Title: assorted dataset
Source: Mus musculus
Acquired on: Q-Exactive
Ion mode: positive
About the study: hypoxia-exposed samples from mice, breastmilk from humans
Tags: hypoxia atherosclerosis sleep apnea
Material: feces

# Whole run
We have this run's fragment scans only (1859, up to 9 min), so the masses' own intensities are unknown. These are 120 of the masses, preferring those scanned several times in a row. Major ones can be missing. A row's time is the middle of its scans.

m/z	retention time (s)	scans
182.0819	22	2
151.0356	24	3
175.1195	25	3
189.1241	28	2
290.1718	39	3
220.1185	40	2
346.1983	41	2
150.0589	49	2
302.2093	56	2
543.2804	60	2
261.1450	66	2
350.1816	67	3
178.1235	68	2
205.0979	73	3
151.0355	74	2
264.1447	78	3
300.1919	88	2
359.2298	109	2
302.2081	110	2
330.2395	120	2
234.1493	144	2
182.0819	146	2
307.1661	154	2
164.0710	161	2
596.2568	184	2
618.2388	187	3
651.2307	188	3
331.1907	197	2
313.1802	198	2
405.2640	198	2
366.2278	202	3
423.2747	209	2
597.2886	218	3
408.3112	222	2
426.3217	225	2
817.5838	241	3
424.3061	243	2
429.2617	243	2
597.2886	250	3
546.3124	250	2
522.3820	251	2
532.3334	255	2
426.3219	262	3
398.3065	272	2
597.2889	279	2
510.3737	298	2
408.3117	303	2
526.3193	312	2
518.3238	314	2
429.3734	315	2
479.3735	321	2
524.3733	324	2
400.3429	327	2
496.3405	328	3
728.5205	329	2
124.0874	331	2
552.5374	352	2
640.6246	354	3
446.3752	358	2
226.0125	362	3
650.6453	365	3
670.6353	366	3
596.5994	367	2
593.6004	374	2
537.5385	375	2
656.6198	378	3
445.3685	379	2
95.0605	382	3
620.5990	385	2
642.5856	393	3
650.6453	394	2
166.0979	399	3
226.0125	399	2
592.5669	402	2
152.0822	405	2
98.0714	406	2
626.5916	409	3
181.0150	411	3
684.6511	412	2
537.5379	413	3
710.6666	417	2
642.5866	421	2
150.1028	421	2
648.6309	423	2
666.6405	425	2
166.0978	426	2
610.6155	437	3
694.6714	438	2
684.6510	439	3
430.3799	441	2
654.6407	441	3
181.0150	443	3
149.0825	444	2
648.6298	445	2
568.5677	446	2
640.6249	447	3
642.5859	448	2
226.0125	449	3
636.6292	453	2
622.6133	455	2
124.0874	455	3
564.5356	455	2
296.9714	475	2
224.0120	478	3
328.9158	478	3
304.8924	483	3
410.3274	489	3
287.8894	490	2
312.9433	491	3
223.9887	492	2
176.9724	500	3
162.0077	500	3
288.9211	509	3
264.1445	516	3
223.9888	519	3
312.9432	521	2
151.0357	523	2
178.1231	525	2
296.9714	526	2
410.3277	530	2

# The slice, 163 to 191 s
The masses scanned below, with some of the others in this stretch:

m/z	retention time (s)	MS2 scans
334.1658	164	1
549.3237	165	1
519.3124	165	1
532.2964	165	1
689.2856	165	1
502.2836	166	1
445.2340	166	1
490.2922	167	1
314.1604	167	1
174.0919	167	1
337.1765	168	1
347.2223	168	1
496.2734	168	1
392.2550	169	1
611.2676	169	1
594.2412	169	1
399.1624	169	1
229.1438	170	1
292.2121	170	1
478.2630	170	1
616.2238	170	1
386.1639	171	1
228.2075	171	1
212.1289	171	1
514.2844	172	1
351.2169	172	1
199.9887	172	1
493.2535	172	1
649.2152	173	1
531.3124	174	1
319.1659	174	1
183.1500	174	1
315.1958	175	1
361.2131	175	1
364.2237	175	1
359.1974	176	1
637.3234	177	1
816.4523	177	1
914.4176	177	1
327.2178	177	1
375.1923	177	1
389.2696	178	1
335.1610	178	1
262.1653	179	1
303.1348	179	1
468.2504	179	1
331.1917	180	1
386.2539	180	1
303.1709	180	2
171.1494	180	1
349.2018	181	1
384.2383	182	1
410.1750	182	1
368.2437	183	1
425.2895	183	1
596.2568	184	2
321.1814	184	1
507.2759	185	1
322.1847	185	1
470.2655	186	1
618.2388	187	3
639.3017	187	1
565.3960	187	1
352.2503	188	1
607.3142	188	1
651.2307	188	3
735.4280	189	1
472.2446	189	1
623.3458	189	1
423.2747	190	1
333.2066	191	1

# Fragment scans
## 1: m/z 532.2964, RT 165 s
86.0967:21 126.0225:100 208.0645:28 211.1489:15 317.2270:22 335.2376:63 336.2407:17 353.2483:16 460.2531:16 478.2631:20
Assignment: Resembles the [M+H]+ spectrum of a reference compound (CC(CCC(=O)NCCS(=O)(=O)O)C1CCC2C3C(O)CC4CC(=O)CCC4(C)C3CC(O)C12C, m/z 514.2833); the precursor differs by +H2O. Ion formula C26H46NO8S+. The link is tentative.
Assigned peaks: 126.0225 C2H8NO3S+; 208.0645 C7H14NO4S+; 211.1489 C16H19+; 317.2270 C24H29+; 335.2376 C24H31O+; 353.2483 C24H33O2+; 460.2531 C26H38NO4S+; 478.2631 C26H40NO5S+ (3 H2O lost)

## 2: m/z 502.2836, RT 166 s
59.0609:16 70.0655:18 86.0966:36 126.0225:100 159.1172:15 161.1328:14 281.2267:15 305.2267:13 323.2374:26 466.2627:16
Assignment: Likely formula C25H43NO7S ([M+H]+, ion C25H44NO7S+). Confidence 0.95. Likely class: Steroids and steroid derivatives.
Assigned peaks: 70.0655 C4H8N+; 86.0966 C5H12N+; 126.0225 C2H8NO3S+; 159.1172 C12H15+; 161.1328 C12H17+; 305.2267 C23H29+; 323.2374 C23H31O+; 466.2627 C25H40NO5S+ (2 H2O lost)
Chance of each structure for C25H43NO7S [M+H]+: CC(CC(=O)NCCS(=O)(=O)O)C1CCC2C3C(O)C(O)C4CC(O)CCC4(C)C3CCC12C (in silico): 0.13; CC(CC(=O)NCCS(=O)(=O)O)C1CCC2C3C(O)CC4CC(O)CCC4(C)C3CC(O)C12C: 0.06; CC12CCC(O)CC1CC(O)C1C2CCC2(C)C(C(CO)CC(=O)NCCS(=O)(=O)O)CCC12 (in silico): 0.03; something else: 0.78

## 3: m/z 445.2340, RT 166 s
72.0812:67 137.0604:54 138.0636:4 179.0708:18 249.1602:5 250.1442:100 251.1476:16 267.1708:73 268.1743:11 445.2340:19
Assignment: [M+H]+ of C24H32N2O6; best candidate, uncertain: JBIR-94, COc1cc(CCC(=O)NCCCCNC(=O)CCc2ccc(O)c(OC)c2)ccc1O. Confidence 0.70. Likely class: Phenols.
Assigned peaks: 72.0812 C4H10N+; 137.0604 C8H9O2+; 179.0708 C10H11O3+; 249.1602 C14H21N2O2+; 250.1442 C14H20NO3+; 267.1708 C14H23N2O3+; 445.2340 precursor
Chance of each structure for C24H32N2O6 [M+H]+: JBIR-94, COc1cc(CCC(=O)NCCCCNC(=O)CCc2ccc(O)c(OC)c2)ccc1O: 0.70; something else: 0.30

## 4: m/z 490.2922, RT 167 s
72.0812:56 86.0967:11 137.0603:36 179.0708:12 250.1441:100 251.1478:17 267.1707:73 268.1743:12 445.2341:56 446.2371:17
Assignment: Tentative composition C26H40N3O6+. Confidence 0.55.
Assigned peaks: 72.0812 C4H10N+; 86.0967 C5H12N+; 137.0603 C8H9O2+; 179.0708 C10H11O3+; 250.1441 C14H20NO3+; 267.1707 C14H23N2O3+; 445.2341 C24H33N2O6+ (C2H7N lost)

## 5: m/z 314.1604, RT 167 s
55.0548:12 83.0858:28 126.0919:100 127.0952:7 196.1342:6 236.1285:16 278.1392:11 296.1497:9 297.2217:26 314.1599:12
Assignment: Ion formula C15H24NO6+; adduct and structure open. A better scan would help confirm this. Confidence 0.93.
Assigned peaks: 55.0548 C4H7+; 83.0858 C6H11+; 126.0919 C7H12NO+; 196.1342 C11H18NO2+; 236.1285 C13H18NO3+ (C2H6O3 lost); 278.1392 C15H20NO4+ (2 H2O lost); 296.1497 C15H22NO5+ (H2O lost); 314.1599 precursor

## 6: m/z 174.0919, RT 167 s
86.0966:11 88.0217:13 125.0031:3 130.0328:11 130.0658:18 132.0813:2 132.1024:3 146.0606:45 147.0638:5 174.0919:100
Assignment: Tentative composition C11H12NO+. This spectrum alone may not be enough to confirm it. Confidence 0.82.
Assigned peaks: 130.0658 C9H8N+ (C2H4O lost); 146.0606 C9H8NO+ (C2H4 lost); 174.0919 precursor

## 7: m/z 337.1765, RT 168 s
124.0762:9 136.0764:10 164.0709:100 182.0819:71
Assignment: Tentative composition C17H25N2O5+. This ion alone may not settle the call. Confidence 0.82.
Assigned peaks: 124.0762 C7H10NO+; 136.0764 C8H10NO+; 164.0709 C9H10NO2+; 182.0819 C9H12NO3+

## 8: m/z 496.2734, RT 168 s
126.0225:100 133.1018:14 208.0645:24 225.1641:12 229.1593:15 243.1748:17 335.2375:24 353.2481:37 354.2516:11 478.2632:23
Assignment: Likely CC(CCC(=O)NCCS(=O)(=O)O)C1CCC2C3C(O)CC4CC(=O)CCC4(C)C3CC(O)C12C or a close isomer (C26H43NO7S, [M+H-H2O]+). Confidence 0.83. Likely class: Steroids and steroid derivatives.
Assigned peaks: 126.0225 C2H8NO3S+; 133.1018 C10H13+; 208.0645 C7H14NO4S+; 225.1641 C17H21+; 229.1593 C16H21O+; 243.1748 C17H23O+; 335.2375 C24H31O+; 353.2481 C24H33O2+; 478.2632 C26H40NO5S+ (H2O lost)
Chance of each structure: CC(CCC(=O)NCCS(=O)(=O)O)C1CCC2C3C(O)CC4CC(=O)CCC4(C)C3CC(O)C12C as [M+H-H2O]+: 0.19; CC(CCC(=O)NCCS(=O)(=O)O)C1CCC2C3CCC4CC(=O)CCC4(C)C3=CC(O)C12C as [M+H]+ (in silico): 0.11; something else: 0.70

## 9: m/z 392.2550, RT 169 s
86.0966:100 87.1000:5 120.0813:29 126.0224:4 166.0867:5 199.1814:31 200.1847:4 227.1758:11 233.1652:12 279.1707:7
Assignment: Likely formula C21H33N3O4 ([M+H]+, ion C21H34N3O4+). Confidence 0.97. Likely class: Polypeptides.
Assigned peaks: 86.0966 C5H12N+; 120.0813 C8H10N+; 166.0867 C9H12NO2+; 199.1814 C11H23N2O+; 227.1758 C12H23N2O2+; 233.1652 C14H21N2O+; 279.1707 C15H23N2O3+
Chance of each structure for C21H33N3O4 [M+H]+: Leu-Leu-Phe, CC(C)CC(N)C(=O)NC(CC(C)C)C(=O)NC(Cc1ccccc1)C(=O)O: 0.14; Ile-Leu-Phe, CCC(C)C(N)C(=O)NC(CC(C)C)C(=O)NC(Cc1ccccc1)C(=O)O: 0.05; Ile-Ile-Phe, CCC(C)C(N)C(=O)NC(C(=O)NC(Cc1ccccc1)C(=O)O)C(C)CC: 0.04; Leu-Ile-Phe, CCC(C)C(NC(=O)C(N)CC(C)C)C(=O)NC(Cc1ccccc1)C(=O)O: 0.03; something else: 0.74

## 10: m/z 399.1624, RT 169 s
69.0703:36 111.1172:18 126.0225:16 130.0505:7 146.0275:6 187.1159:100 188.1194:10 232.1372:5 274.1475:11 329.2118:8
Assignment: Low-mass fragments fit 130.0505 C5H8NO3+, 111.1172 C8H15+, 69.0703 C5H9+.

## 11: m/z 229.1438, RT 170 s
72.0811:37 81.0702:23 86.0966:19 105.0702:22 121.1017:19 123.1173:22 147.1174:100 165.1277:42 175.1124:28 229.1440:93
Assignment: Neutral losses: 3 H2O to 175.1124, CH2O2 + H2O to 165.1277. Low-mass fragments fit 165.1277 C11H17O+, 123.1173 C9H15+, 121.1017 C9H13+, 86.0966 C5H12N+, 81.0702 C6H9+, 72.0811 C4H10N+. Commonly read as 86.0966 (leucine or isoleucine immonium), though other structures fit.

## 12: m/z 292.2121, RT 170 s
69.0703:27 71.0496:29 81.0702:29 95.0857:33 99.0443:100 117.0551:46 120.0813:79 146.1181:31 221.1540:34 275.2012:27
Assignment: Ion formula C14H30NO5+; adduct and structure open. A better scan would help confirm this. Confidence 0.93.
Assigned peaks: 69.0703 C5H9+; 71.0496 C4H7O+; 81.0702 C6H9+; 95.0857 C7H11+; 99.0443 C5H7O2+; 117.0551 C5H9O3+; 221.1540 C14H21O2+

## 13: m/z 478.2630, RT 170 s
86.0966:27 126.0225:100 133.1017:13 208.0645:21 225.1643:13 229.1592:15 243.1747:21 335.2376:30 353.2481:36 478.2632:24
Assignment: Elutes with scan 8, and the two masses fit one molecule, C26H43NO7S, as [M+H-H2O]+ there and [M+H-2H2O]+ here. The ion is then C26H40NO5S+.
Assigned peaks: 86.0966 C5H12N+; 126.0225 C2H8NO3S+; 133.1017 C10H13+; 208.0645 C7H14NO4S+; 225.1643 C17H21+; 229.1592 C16H21O+; 243.1747 C17H23O+; 335.2376 C24H31O+; 353.2481 C24H33O2+; 478.2632 precursor
Chance of each structure: CC(CCC(=O)NCCS(=O)(=O)O)C1CCC2C3C=CC4CC(=O)CCC4(C)C3CC(O)C12C as [M+H-H2O]+ (in silico): 0.07; CC(CCC(=O)NCCS(=O)(=O)O)C1CCC2=C3CCC4CC(=O)CCC4(C)C3C=CC21C as [M+H]+ (in silico): 0.04; something else: 0.89

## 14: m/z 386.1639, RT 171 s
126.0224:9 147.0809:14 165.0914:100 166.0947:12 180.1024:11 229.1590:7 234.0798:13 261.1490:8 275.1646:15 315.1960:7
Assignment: [M+H]+ of C18H27NO6S; best candidate, uncertain: alpha-CEHC taurine, Cc1c(C)c2c(c(C)c1O)CCC(C)(CCC(=O)NCCS(=O)(=O)O)O2. Confidence 0.65.
Assigned peaks: 126.0224 C2H8NO3S+; 147.0809 C10H11O+; 165.0914 C10H13O2+; 180.1024 C10H14NO2+; 229.1590 C16H21O+; 234.0798 C9H16NO4S+; 261.1490 C16H21O3+; 275.1646 C17H23O3+
Chance of each structure for C18H27NO6S [M+H]+: alpha-CEHC taurine, Cc1c(C)c2c(c(C)c1O)CCC(C)(CCC(=O)NCCS(=O)(=O)O)O2: 0.65; something else: 0.35

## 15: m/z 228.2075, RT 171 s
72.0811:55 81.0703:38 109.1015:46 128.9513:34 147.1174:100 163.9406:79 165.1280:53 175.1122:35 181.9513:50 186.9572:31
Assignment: Tentative composition C12H26N3O+. This spectrum alone may not be enough to confirm it. Some main peaks are unassigned, so the spectrum may be mixed.

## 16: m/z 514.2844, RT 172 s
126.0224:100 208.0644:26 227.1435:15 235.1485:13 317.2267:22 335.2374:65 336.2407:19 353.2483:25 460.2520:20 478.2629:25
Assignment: Comes out with scan 8, and the two masses fit one molecule, C26H43NO7S, as [M+H-H2O]+ there and [M+H]+ here. So this ion is probably C26H44NO7S+.
Assigned peaks: 126.0224 C2H8NO3S+; 208.0644 C7H14NO4S+; 227.1435 C16H19O+; 235.1485 C18H19+; 317.2267 C24H29+; 335.2374 C24H31O+; 353.2483 C24H33O2+; 460.2520 C26H38NO4S+ (3 H2O lost); 478.2629 C26H40NO5S+ (2 H2O lost)
Chance of each structure for C26H43NO7S [M+H]+: 7-oxo-taurodeoxycholate, CC(CCC(=O)NCCS(=O)(=O)O)C1CCC2C3C(=O)CC4CC(O)CCC4(C)C3CC(O)C12C: 0.11; CC(CCC(=O)NCCS(=O)(=O)O)C1CCC2C3C(=O)C(O)C4CC(O)CCC4(C)C3CCC12C (in silico): 0.06; something else: 0.83

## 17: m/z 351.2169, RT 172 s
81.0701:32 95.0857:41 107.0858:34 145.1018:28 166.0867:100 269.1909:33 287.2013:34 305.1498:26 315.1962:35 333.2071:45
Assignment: Ion formula C20H31O5+; adduct and structure open. Confidence 1.00.
Assigned peaks: 81.0701 C6H9+; 95.0857 C7H11+; 107.0858 C8H11+; 145.1018 C11H13+; 269.1909 C19H25O+; 287.2013 C19H27O2+ (CH2O2 + H2O lost); 315.1962 C20H27O3+ (2 H2O lost); 333.2071 C20H29O4+ (H2O lost)

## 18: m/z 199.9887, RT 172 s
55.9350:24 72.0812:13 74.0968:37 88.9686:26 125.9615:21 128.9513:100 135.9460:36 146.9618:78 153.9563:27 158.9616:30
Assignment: Reads as inorganic or metal-containing ion. Confidence 0.80.

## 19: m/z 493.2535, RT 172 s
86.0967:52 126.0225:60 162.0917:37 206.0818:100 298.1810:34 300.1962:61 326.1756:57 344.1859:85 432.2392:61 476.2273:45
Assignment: Tentative formulas, best first: C25H37N2O8+, score 0.29. Neutral losses: NH3 to 476.2273. Low-mass fragments fit 86.0967 C5H12N+. Commonly read as 86.0967 (leucine or isoleucine immonium), though other structures fit.

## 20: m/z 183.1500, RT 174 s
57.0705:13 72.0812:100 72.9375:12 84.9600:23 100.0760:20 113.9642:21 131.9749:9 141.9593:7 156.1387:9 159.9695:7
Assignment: Likely formula C10H18N2O ([M+H]+, ion C10H19N2O+). A better scan would help confirm this. Confidence 0.87.
Assigned peaks: 57.0705 C4H9+; 72.0812 C4H10N+; 100.0760 C5H10NO+ (C5H9N lost); 156.1387 C9H18NO+ (HCN lost)

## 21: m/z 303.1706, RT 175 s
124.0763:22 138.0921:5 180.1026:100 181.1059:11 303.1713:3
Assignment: Tentative composition C17H23N2O3+. Confidence 0.53.
Assigned peaks: 124.0763 C7H10NO+; 138.0921 C8H12NO+; 180.1026 C10H14NO2+; 303.1713 precursor

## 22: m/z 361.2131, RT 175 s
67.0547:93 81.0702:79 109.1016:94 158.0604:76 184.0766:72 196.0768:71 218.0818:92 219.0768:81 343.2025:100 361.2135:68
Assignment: Formula only (level 4): C20H28N2O4, [M+H]+.
Assigned peaks: 67.0547 C5H7+; 81.0702 C6H9+; 109.1016 C8H13+; 158.0604 C10H8NO+; 184.0766 C12H10NO+; 196.0768 C13H10NO+; 218.0818 C12H12NO3+; 219.0768 C11H11N2O3+; 343.2025 C20H27N2O3+ (H2O lost); 361.2135 precursor

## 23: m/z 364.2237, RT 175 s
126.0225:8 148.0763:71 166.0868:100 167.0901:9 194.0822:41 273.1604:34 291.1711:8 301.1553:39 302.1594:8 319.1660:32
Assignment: Tentative composition C19H30N3O4+. A better scan would help confirm this. Confidence 0.82.
Assigned peaks: 148.0763 C9H10NO+; 166.0868 C9H12NO2+; 194.0822 C10H12NO3+; 273.1604 C16H21N2O2+ (C3H9NO2 lost); 291.1711 C16H23N2O3+ (C3H7NO lost); 301.1553 C17H21N2O3+; 319.1660 C17H23N2O4+ (C2H7N lost)

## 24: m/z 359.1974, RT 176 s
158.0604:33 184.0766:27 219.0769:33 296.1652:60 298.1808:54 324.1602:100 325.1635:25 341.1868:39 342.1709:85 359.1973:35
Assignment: Likely formula C20H26N2O4 ([M+H]+, ion C20H27N2O4+). Confidence 0.70.
Assigned peaks: 158.0604 C10H8NO+; 184.0766 C12H10NO+; 219.0769 C11H11N2O3+; 296.1652 C19H22NO2+ (CH5NO2 lost); 298.1808 C19H24NO2+ (CH3NO2 lost); 324.1602 C20H22NO3+ (H2O + NH3 lost); 341.1868 C20H25N2O3+ (H2O lost); 342.1709 C20H24NO4+ (NH3 lost); 359.1973 precursor

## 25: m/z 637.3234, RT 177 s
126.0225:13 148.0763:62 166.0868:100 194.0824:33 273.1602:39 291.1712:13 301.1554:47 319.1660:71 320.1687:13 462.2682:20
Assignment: Tentative composition C34H45N4O8+. Confidence 0.51.
Assigned peaks: 148.0763 C9H10NO+; 166.0868 C9H12NO2+; 194.0824 C10H12NO3+; 273.1602 C16H21N2O2+; 291.1712 C16H23N2O3+; 301.1554 C17H21N2O3+; 319.1660 C17H23N2O4+

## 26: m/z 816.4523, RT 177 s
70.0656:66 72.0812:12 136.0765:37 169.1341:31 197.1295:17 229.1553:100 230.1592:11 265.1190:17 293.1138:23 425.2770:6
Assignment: Likely formula C40H61N7O11 ([M+H]+, ion C40H62N7O11+). Confidence 0.91. Likely class: Carboxylic acids and derivatives.
Assigned peaks: 70.0656 C4H8N+; 72.0812 C4H10N+; 136.0765 C8H10NO+; 169.1341 C9H17N2O+; 197.1295 C10H17N2O2+; 229.1553 C11H21N2O3+; 265.1190 C13H17N2O4+; 293.1138 C14H17N2O5+

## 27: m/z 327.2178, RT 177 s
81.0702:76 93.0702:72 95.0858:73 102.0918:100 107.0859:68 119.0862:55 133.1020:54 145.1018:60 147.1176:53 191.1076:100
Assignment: Low-mass fragments fit 147.1176 C11H15+, 133.1020 C10H13+, 119.0862 C9H11+, 107.0859 C8H11+, 102.0918 C5H12NO+, 95.0858 C7H11+, 93.0702 C7H9+, 81.0702 C6H9+.

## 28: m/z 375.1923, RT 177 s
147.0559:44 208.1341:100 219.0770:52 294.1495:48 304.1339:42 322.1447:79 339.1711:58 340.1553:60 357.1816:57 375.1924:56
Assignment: Ion formula C20H27N2O5+; adduct and structure open. Confidence 0.94.
Assigned peaks: 147.0559 C8H7N2O+; 208.1341 C12H18NO2+; 219.0770 C11H11N2O3+; 294.1495 C19H20NO2+; 304.1339 C20H18NO2+; 322.1447 C20H20NO3+ (2 H2O + NH3 lost); 339.1711 C20H23N2O3+ (2 H2O lost); 340.1553 C20H22NO4+ (H2O + NH3 lost); 357.1816 C20H25N2O4+ (H2O lost); 375.1924 precursor

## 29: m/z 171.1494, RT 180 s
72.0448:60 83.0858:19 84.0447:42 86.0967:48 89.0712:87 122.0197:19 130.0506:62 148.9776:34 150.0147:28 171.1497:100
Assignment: Likely formula C9H18N2O ([M+H]+, ion C9H19N2O+). Confidence 0.93.
Assigned peaks: 72.0448 C3H6NO+ (C6H13N lost); 83.0858 C6H11+ (C3H8N2O lost); 84.0447 C4H6NO+ (C5H13N lost); 86.0967 C5H12N+ (C4H7NO lost); 89.0712 C3H9N2O+ (C6H10 lost); 171.1497 precursor

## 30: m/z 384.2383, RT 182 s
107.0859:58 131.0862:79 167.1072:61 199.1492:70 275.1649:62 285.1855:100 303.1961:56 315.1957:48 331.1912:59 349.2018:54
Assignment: Tentatively CC1CCC2(C)C(CC(O)C(O)C23CO3)C1(C)CCC1=CC(O)OC1=O or a related isomer (C20H30O6, [M+NH4]+). Confidence 0.55.
Assigned peaks: 107.0859 C8H11+; 131.0862 C10H11+; 167.1072 C10H15O2+; 199.1492 C15H19+; 275.1649 C17H23O3+; 285.1855 C19H25O2+; 303.1961 C19H27O3+; 331.1912 C20H27O4+ (2 H2O + NH3 lost); 349.2018 C20H29O5+ (H2O + NH3 lost)
Chance of each structure for C20H30O6 [M+NH4]+: CC1CCC2(C)C(CC(O)C(O)C23CO3)C1(C)CCC1=CC(O)OC1=O: 0.40; CC1(C(=O)O)CCCC2(C)C1C(C(=O)O)C13CC(CO)C(O)(CCC21)C3: 0.05; Aphidicolin A15, CC1(C(=O)O)C(O)CCC2(C)C1CCC1CC3CC12CCC3(O)C(=O)O: 0.03; something else: 0.52

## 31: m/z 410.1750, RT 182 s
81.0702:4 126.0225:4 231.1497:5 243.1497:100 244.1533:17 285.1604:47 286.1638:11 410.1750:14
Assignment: Tentative composition C19H28N3O5S+. Confidence 0.58.
Assigned peaks: 231.1497 C14H19N2O+; 243.1497 C15H19N2O+; 285.1604 C17H21N2O2+; 410.1750 precursor

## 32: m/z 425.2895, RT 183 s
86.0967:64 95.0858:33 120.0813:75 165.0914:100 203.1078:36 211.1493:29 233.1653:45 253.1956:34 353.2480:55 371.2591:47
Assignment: Neutral losses: 3 H2O to 371.2591. Low-mass fragments fit 120.0813 C8H10N+, 95.0858 C7H11+, 86.0967 C5H12N+. Commonly read as 120.0813 (phenylalanine immonium), 86.0967 (leucine or isoleucine immonium), though other structures fit.

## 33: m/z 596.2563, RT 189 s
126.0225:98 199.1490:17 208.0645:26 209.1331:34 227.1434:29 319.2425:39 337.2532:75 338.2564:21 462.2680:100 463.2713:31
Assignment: Ion formula C26H46NO10S2+; adduct and structure open. Confidence 0.97. Likely class: Steroids and steroid derivatives.
Assigned peaks: 126.0225 C2H8NO3S+; 199.1490 C15H19+; 208.0645 C7H14NO4S+; 209.1331 C16H17+; 227.1434 C16H19O+; 319.2425 C24H31+; 337.2532 C24H33O+

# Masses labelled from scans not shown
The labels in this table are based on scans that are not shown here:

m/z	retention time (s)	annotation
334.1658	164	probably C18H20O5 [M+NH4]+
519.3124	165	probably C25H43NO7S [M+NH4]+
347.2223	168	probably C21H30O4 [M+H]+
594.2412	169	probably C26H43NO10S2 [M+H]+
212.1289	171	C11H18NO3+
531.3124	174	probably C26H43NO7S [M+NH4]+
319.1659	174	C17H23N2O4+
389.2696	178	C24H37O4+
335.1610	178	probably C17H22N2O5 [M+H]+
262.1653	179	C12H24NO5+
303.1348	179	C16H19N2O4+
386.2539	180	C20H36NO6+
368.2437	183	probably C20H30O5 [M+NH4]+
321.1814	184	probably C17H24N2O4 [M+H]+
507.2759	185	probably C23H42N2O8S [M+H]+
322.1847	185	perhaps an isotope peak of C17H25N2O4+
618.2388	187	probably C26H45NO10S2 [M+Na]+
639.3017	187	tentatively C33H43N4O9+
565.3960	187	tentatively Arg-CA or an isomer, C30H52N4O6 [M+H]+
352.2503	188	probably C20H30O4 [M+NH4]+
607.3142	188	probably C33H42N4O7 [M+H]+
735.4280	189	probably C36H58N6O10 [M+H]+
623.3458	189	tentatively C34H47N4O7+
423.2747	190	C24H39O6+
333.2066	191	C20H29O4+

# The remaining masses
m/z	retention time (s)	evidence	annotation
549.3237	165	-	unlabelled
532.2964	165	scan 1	C26H46NO8S+
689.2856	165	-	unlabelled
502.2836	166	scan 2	probably C25H43NO7S [M+H]+
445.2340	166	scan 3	tentatively JBIR-94, C24H32N2O6 [M+H]+
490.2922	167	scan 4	tentatively C26H40N3O6+
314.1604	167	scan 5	probably C15H24NO6+
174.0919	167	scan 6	tentatively C11H12NO+
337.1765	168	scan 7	tentatively C17H25N2O5+
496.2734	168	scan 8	likely CC(CCC(=O)NCCS(=O)(=O)O)C1CCC2C3C(O)CC4CC(=O)CCC4(C)C3CC(O)C12C or an isomer, C26H43NO7S [M+H-H2O]+
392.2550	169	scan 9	probably C21H33N3O4 [M+H]+
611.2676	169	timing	probably [M+NH4]+ of the molecule that gives 594.2412 (C26H43NO10S2)
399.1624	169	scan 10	unlabelled
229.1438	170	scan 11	unlabelled
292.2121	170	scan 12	probably C14H30NO5+
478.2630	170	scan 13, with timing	probably [M+H-2H2O]+ of the molecule that gives 496.2734 (C26H43NO7S)
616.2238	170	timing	probably [M+Na]+ of the molecule that gives 594.2412 (C26H43NO10S2)
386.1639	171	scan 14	tentatively alpha-CEHC taurine, C18H27NO6S [M+H]+
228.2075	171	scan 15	tentatively C12H26N3O+ (the spectrum may be mixed)
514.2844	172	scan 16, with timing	probably [M+H]+ of the molecule that gives 496.2734 (C26H43NO7S)
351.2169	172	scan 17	C20H31O5+
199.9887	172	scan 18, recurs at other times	probably an inorganic or metal-containing ion (perhaps background, or a peak's tail)
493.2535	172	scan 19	unlabelled
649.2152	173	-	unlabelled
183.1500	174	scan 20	probably C10H18N2O [M+H]+
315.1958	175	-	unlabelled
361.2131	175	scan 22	probably C20H28N2O4 [M+H]+
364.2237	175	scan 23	tentatively C19H30N3O4+
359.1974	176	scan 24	probably C20H26N2O4 [M+H]+
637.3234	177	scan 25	tentatively C34H45N4O8+
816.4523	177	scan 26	probably C40H61N7O11 [M+H]+
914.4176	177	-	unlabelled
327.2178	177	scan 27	unlabelled
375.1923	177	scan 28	C20H27N2O5+
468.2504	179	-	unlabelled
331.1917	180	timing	probably [M+H-2H2O]+ of the molecule that gives 384.2383 (C20H30O6)
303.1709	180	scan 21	tentatively C17H23N2O3+
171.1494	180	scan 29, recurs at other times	probably C9H18N2O [M+H]+ (perhaps background, or a peak's tail)
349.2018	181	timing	probably [M+H-H2O]+ of the molecule that gives 384.2383 (C20H30O6)
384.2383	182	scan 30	tentatively CC1CCC2(C)C(CC(O)C(O)C23CO3)C1(C)CCC1=CC(O)OC1=O or an isomer, C20H30O6 [M+NH4]+
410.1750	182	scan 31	tentatively C19H28N3O5S+
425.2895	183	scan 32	unlabelled
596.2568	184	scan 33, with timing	probably [M+H]+ of the molecule that gives 618.2388 (C26H45NO10S2)
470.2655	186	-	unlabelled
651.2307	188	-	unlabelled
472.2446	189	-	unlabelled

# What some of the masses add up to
- At 168 s, 3 masses probably come from one molecule, likely CC(CCC(=O)NCCS(=O)(=O)O)C1CCC2C3C(O)CC4CC(=O)CCC4(C)C3CC(O)C12C or an isomer (C26H43NO7S): 496.2734 [M+H-H2O]+, 514.2844 [M+H]+ and 478.2630 [M+H-2H2O]+.
- At 169 s, 3 masses probably come from one molecule, C26H43NO10S2: 594.2412 [M+H]+, 616.2238 [M+Na]+ and 611.2676 [M+NH4]+.
- At 182 s, 3 masses probably come from one molecule, tentatively CC1CCC2(C)C(CC(O)C(O)C23CO3)C1(C)CCC1=CC(O)OC1=O or an isomer (C20H30O6): 384.2383 [M+NH4]+, 349.2018 [M+H-H2O]+ and 331.1917 [M+H-2H2O]+.
- At 187 s, 2 masses probably come from one molecule, C26H45NO10S2: 618.2388 [M+Na]+ and 596.2568 [M+H]+.